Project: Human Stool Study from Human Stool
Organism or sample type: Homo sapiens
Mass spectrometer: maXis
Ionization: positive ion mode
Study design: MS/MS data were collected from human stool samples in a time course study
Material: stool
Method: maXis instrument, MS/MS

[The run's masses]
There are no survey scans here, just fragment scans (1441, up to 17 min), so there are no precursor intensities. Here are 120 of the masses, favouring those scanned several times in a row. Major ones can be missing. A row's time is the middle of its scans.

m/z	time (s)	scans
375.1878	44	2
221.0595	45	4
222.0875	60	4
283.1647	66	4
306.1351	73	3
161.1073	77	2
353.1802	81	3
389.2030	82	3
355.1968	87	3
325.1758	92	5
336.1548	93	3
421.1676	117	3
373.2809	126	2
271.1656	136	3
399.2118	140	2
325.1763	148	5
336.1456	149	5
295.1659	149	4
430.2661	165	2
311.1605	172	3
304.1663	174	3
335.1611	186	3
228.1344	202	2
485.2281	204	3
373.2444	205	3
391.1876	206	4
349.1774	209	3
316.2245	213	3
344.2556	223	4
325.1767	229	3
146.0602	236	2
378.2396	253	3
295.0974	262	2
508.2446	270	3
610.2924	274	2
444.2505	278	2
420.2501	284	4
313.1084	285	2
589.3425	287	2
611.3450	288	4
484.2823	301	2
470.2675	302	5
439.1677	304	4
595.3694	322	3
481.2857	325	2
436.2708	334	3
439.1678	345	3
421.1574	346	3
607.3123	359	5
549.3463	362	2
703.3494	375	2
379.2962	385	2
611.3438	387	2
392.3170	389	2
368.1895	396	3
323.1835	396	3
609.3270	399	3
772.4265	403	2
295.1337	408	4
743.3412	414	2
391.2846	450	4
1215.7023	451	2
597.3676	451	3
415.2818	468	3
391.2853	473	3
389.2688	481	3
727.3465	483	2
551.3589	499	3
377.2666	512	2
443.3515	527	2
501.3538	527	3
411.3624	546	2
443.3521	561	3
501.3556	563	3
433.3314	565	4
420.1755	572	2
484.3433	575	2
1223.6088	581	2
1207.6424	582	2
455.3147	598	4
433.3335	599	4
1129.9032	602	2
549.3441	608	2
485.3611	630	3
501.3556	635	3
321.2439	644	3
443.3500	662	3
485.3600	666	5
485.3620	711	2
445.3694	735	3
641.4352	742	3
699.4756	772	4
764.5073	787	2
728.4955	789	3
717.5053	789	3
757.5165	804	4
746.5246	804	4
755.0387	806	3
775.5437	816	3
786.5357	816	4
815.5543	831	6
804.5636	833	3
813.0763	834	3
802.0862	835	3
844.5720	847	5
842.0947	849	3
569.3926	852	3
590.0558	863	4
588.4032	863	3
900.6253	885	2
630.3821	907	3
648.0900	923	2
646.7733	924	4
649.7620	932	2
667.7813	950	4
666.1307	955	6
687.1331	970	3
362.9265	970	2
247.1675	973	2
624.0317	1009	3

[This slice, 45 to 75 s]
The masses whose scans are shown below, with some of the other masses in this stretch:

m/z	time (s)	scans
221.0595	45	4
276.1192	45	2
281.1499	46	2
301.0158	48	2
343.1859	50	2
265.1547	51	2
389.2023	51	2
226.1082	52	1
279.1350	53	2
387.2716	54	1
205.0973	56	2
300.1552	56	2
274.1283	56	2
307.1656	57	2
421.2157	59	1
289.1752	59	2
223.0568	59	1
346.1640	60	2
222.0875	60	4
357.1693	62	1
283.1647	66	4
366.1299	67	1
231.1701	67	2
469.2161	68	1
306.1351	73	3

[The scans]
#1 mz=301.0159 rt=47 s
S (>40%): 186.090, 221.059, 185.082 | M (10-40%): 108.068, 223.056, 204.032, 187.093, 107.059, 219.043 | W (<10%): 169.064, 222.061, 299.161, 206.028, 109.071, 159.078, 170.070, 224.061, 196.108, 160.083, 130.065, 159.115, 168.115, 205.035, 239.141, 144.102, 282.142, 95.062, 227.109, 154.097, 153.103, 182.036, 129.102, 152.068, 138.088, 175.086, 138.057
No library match. Candidate ion formulas, none certain: C10H10ClN4O3S+, score 0.18. Mass differences fit SO3 to 221.059.

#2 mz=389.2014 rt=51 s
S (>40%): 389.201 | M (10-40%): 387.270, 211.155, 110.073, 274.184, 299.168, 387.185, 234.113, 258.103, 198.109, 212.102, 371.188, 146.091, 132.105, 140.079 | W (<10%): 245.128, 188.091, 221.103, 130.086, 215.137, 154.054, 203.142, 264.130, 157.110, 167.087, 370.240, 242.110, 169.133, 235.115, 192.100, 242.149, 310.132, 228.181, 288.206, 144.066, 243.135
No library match. No confident formula. Low-mass fragments fit 144.066 C6H10NO3+.

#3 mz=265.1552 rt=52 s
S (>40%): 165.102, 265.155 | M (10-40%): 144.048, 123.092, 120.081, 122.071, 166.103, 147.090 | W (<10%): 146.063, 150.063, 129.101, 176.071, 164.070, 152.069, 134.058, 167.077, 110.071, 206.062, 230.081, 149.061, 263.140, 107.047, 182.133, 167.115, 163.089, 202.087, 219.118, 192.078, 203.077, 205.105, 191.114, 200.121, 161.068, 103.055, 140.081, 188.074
Ion C14H21N2O3+, likely [M+H]+ of C14H20N2O3; structure open.
Fragment ions: 265.155 precursor; 202.087 C12H12NO2+; 176.071 C10H10NO2+ (C4H11NO lost); 165.102 C9H13N2O+; 164.070 C9H10NO2+; 123.092 C7H11N2+; 120.081 C8H10N+; 103.055 C8H7+

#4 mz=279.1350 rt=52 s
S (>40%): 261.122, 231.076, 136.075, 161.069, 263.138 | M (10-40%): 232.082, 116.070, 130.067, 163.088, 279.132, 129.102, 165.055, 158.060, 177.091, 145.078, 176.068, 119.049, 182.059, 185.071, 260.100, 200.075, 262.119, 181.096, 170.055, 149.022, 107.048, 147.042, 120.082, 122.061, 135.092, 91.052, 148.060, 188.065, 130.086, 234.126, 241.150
Ion C14H19N2O4+, likely [M+H]+ of C14H18N2O4; structure open. This scan alone may not settle the call.
Fragment ions: 279.132 precursor; 261.122 C14H17N2O3+ (H2O lost); 231.076 C12H11N2O3+; 185.071 C11H9N2O+; 182.059 C12H8NO+; 177.091 C11H13O2+; 165.055 C9H9O3+; 158.060 C10H8NO+; 148.060 C5H10NO4+; 136.075 C8H10NO+; 135.092 C8H11N2+; 130.086 C6H12NO2+; 129.102 C6H13N2O+; 122.061 C7H8NO+; 120.082 C8H10N+; 119.049 C8H7O+; 116.070 C5H10NO2+

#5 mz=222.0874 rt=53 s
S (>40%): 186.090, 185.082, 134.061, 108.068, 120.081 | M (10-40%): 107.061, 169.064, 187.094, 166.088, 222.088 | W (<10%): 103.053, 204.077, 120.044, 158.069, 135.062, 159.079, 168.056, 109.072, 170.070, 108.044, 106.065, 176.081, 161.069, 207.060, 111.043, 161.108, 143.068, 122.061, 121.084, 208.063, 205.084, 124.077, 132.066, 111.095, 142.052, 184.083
Best ion formula, uncertain: C10H12N3O3+. This spectrum alone may not be enough to confirm it.
Structure candidates for C10H11N3O3 [M+H]+, most likely first: phorbatopsin B, NC1=NC(=O)C(C(O)c2ccc(O)cc2)N1: 0.11; something else: 0.89
Fragment ions: 222.088 precursor; 204.077 C10H10N3O2+ (H2O lost); 176.081 C9H10N3O+ (CH2O2 lost); 169.064 C10H7N3+•; 168.056 C10H6N3+ (3 H2O lost); 134.061 C8H8NO+ (C2H4N2O2 lost); 120.081 C8H10N+; 120.044 C7H6NO+; 108.068 C6H8N2+•; 108.044 C6H6NO+; 107.061 C6H7N2+; 106.065 C7H8N+; 103.053 C8H7+

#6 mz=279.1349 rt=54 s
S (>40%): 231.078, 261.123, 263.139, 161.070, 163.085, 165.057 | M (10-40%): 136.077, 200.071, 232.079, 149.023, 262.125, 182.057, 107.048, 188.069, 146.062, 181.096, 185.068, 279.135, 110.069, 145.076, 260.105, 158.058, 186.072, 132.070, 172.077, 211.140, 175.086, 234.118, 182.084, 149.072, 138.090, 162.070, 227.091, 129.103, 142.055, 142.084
Best ion formula, uncertain: C14H19N2O4+. This scan alone may not settle the call.

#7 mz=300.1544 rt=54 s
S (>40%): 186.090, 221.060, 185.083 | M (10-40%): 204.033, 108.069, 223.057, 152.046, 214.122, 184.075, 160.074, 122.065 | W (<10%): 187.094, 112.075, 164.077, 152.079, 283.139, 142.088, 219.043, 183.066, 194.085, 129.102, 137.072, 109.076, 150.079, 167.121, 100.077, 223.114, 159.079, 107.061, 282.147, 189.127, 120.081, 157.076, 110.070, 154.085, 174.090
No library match. No confident formula. Low-mass fragments fit 157.076 C10H9N2+, 120.081 C8H10N+, 109.076 C6H9N2+, 100.077 C5H10NO+.

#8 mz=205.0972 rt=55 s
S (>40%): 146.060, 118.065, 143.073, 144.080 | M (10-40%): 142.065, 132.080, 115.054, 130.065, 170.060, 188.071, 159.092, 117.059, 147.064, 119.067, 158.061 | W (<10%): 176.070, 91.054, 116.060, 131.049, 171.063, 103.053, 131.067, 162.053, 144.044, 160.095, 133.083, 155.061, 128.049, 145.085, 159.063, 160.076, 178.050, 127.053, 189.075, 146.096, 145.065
Putatively Tryptophan (C11H12N2O2, [M+H]+): NC(Cc1c[nH]c2ccccc12)C(=O)O.
Fragment ions: 188.071 C11H10NO2+ (NH3 lost); 170.060 C11H8NO+ (H2O + NH3 lost); 159.092 C10H11N2+ tryptophan immonium; 146.060 C9H8NO+ (C2H5NO lost); 144.080 C10H10N+ (CH3NO2 lost); 143.073 C10H9N+•; 142.065 C10H8N+ (CH5NO2 lost); 132.080 C9H10N+ (*Cc1c[nH]c2ccccc12); 130.065 C9H8N+ indolylmethyl (quinolinium); 118.065 C8H8N+ (*c1c[nH]c2ccccc12); 115.054 C9H7+ (C2H6N2O2 lost); 91.054 C7H7+

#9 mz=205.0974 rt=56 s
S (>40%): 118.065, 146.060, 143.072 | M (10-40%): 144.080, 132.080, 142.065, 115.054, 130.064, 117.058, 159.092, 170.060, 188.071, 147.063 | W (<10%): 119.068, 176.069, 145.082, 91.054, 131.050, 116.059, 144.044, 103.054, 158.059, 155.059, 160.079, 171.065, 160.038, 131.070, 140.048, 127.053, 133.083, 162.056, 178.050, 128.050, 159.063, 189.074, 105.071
C11H12N2O2, seen as [M+H]+. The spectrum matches Tryptophan, NC(Cc1c[nH]c2ccccc12)C(=O)O (MSI level 2).
Fragment ions: 188.071 C11H10NO2+ (NH3 lost); 170.060 C11H8NO+ (H2O + NH3 lost); 159.092 C10H11N2+ tryptophan immonium; 146.060 C9H8NO+ (C2H5NO lost); 144.080 C10H10N+ (CH3NO2 lost); 143.072 C10H9N+•; 142.065 C10H8N+ (CH5NO2 lost); 132.080 C9H10N+ (*Cc1c[nH]c2ccccc12); 130.064 C9H8N+ indolylmethyl (quinolinium); 127.053 C10H7+ (CH6N2O2 lost); 118.065 C8H8N+ (*c1c[nH]c2ccccc12); 117.058 C8H7N+•; 115.054 C9H7+ (C2H6N2O2 lost); 91.054 C7H7+

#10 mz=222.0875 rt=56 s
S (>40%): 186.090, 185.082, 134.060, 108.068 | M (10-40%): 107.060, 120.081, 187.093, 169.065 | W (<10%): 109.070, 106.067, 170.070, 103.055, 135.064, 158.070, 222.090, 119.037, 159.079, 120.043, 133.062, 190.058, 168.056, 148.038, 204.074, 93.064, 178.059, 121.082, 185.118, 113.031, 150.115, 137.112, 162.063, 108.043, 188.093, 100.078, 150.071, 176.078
Best ion formula, uncertain: C10H12N3O3+. This spectrum alone may not be enough to confirm it.
Fragment ions: 222.090 precursor; 169.065 C10H7N3+•; 134.060 C8H8NO+ (C2H4N2O2 lost); 120.081 C8H10N+; 120.043 C7H6NO+; 108.068 C6H8N2+•; 107.060 C6H7N2+; 103.055 C8H7+

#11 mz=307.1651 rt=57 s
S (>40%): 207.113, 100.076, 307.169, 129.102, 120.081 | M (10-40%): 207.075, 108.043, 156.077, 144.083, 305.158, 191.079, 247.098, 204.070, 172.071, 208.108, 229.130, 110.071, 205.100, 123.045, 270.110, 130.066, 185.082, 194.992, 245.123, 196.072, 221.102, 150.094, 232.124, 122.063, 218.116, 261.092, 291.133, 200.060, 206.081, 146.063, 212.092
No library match. No confident formula. Low-mass fragments fit 130.066 C9H8N+, 120.081 C8H10N+, 110.071 C5H8N3+.

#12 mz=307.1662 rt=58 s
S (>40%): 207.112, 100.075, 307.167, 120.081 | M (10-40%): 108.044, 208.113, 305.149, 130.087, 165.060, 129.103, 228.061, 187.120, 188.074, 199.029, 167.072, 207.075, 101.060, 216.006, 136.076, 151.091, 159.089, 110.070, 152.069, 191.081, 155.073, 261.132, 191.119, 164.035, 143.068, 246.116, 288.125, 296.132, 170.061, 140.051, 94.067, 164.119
Best ion formula, uncertain: C16H23N2O4+. This spectrum alone may not be enough to confirm it.
Fragment ions: 307.167 precursor; 207.112 C11H15N2O2+; 207.075 C10H11N2O3+; 191.119 C11H15N2O+; 191.081 C10H11N2O2+; 167.072 C12H9N+•; 164.119 C11H16O+•; 164.035 C8H6NO3+; 155.073 C11H9N+•; 136.076 C8H10NO+; 130.087 C6H12NO2+; 129.103 C6H13N2O+; 120.081 C8H10N+; 108.044 C6H6NO+; 101.060 C5H9O2+; 100.075 C5H10NO+

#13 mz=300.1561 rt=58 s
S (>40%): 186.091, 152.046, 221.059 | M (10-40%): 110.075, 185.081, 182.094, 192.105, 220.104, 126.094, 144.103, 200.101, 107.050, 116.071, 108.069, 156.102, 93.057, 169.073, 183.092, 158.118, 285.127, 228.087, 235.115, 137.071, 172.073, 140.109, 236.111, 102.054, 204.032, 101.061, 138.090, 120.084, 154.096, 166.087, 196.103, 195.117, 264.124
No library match. No confident formula. Low-mass fragments fit 166.087 C9H12NO2+, 158.118 C8H16NO2+, 144.103 C7H14NO2+, 116.071 C5H10NO2+, 107.050 C7H7O+, 101.061 C5H9O2+.

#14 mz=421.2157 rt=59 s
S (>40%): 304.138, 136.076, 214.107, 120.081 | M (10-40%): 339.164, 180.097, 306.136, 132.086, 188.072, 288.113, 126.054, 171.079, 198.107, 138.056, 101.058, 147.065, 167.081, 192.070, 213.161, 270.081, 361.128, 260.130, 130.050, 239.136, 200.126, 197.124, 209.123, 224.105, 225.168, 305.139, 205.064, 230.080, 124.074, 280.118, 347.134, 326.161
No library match. No confident formula. Low-mass fragments fit 138.056 C7H8NO2+, 130.050 C5H8NO3+, 120.081 C8H10N+.

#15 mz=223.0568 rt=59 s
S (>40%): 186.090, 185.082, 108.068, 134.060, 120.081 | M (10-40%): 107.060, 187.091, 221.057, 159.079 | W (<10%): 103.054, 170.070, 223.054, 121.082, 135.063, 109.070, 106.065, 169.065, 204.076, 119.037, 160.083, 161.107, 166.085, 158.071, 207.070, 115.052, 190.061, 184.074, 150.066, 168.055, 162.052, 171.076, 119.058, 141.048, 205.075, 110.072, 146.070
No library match. No confident formula.

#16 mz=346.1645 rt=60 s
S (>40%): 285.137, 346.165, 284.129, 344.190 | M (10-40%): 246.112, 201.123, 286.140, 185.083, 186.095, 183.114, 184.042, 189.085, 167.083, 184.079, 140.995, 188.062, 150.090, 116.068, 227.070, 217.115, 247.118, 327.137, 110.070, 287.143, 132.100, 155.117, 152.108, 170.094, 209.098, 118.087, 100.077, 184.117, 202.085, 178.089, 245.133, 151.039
Best ion formula, uncertain: C19H24NO5+. This scan alone may not settle the call.

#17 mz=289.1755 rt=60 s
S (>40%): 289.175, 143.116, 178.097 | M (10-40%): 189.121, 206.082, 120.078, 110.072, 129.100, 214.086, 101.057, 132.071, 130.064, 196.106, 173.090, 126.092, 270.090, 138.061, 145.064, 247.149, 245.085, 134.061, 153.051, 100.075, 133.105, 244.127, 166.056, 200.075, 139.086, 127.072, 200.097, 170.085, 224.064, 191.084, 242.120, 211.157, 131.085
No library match. No confident formula. Mass differences fit C6H10O4 to 143.116.

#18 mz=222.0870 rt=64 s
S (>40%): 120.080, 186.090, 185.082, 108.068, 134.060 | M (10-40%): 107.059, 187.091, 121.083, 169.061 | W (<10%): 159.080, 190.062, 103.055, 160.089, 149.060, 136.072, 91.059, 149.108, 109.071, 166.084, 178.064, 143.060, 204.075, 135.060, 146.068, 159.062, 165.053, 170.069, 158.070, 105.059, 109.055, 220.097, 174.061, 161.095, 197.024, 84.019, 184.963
Best ion formula, uncertain: C10H12N3O3+. This scan alone may not settle the call.
Fragment ions: 190.062 C9H8N3O2+ (CH4O lost); 169.061 C7H9N2O3+ (C3H3N lost); 149.060 C9H9O2+ (CH3N3O lost); 143.060 C9H7N2+ (CH5NO3 lost); 134.060 C8H8NO+ (C2H4N2O2 lost); 120.080 C8H10N+; 108.068 C6H8N2+•; 103.055 C8H7+

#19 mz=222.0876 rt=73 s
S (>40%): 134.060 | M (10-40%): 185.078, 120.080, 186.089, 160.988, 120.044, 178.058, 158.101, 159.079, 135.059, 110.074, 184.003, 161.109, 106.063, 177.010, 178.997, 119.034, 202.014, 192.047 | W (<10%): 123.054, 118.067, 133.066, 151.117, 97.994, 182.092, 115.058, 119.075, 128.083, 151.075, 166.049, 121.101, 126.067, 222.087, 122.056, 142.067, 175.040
Ion C10H12N3O3+, likely [M+H]+ of C10H11N3O3; structure open.

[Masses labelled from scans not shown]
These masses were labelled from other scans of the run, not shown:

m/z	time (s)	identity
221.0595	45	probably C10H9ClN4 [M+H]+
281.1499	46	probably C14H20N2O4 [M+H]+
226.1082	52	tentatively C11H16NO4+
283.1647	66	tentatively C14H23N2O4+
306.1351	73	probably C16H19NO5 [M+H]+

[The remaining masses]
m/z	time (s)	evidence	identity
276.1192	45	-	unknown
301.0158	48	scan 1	unknown
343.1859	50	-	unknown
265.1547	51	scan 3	probably C14H20N2O3 [M+H]+
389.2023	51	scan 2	unknown
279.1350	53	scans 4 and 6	probably C14H18N2O4 [M+H]+
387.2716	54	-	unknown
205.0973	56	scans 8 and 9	putatively Tryptophan, C11H12N2O2 [M+H]+
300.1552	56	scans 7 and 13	unknown
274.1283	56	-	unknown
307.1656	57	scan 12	tentatively C16H23N2O4+
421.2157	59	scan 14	unknown
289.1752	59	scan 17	unknown
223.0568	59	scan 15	unknown
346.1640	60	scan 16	tentatively C19H24NO5+
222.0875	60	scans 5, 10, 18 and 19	probably C10H11N3O3 [M+H]+
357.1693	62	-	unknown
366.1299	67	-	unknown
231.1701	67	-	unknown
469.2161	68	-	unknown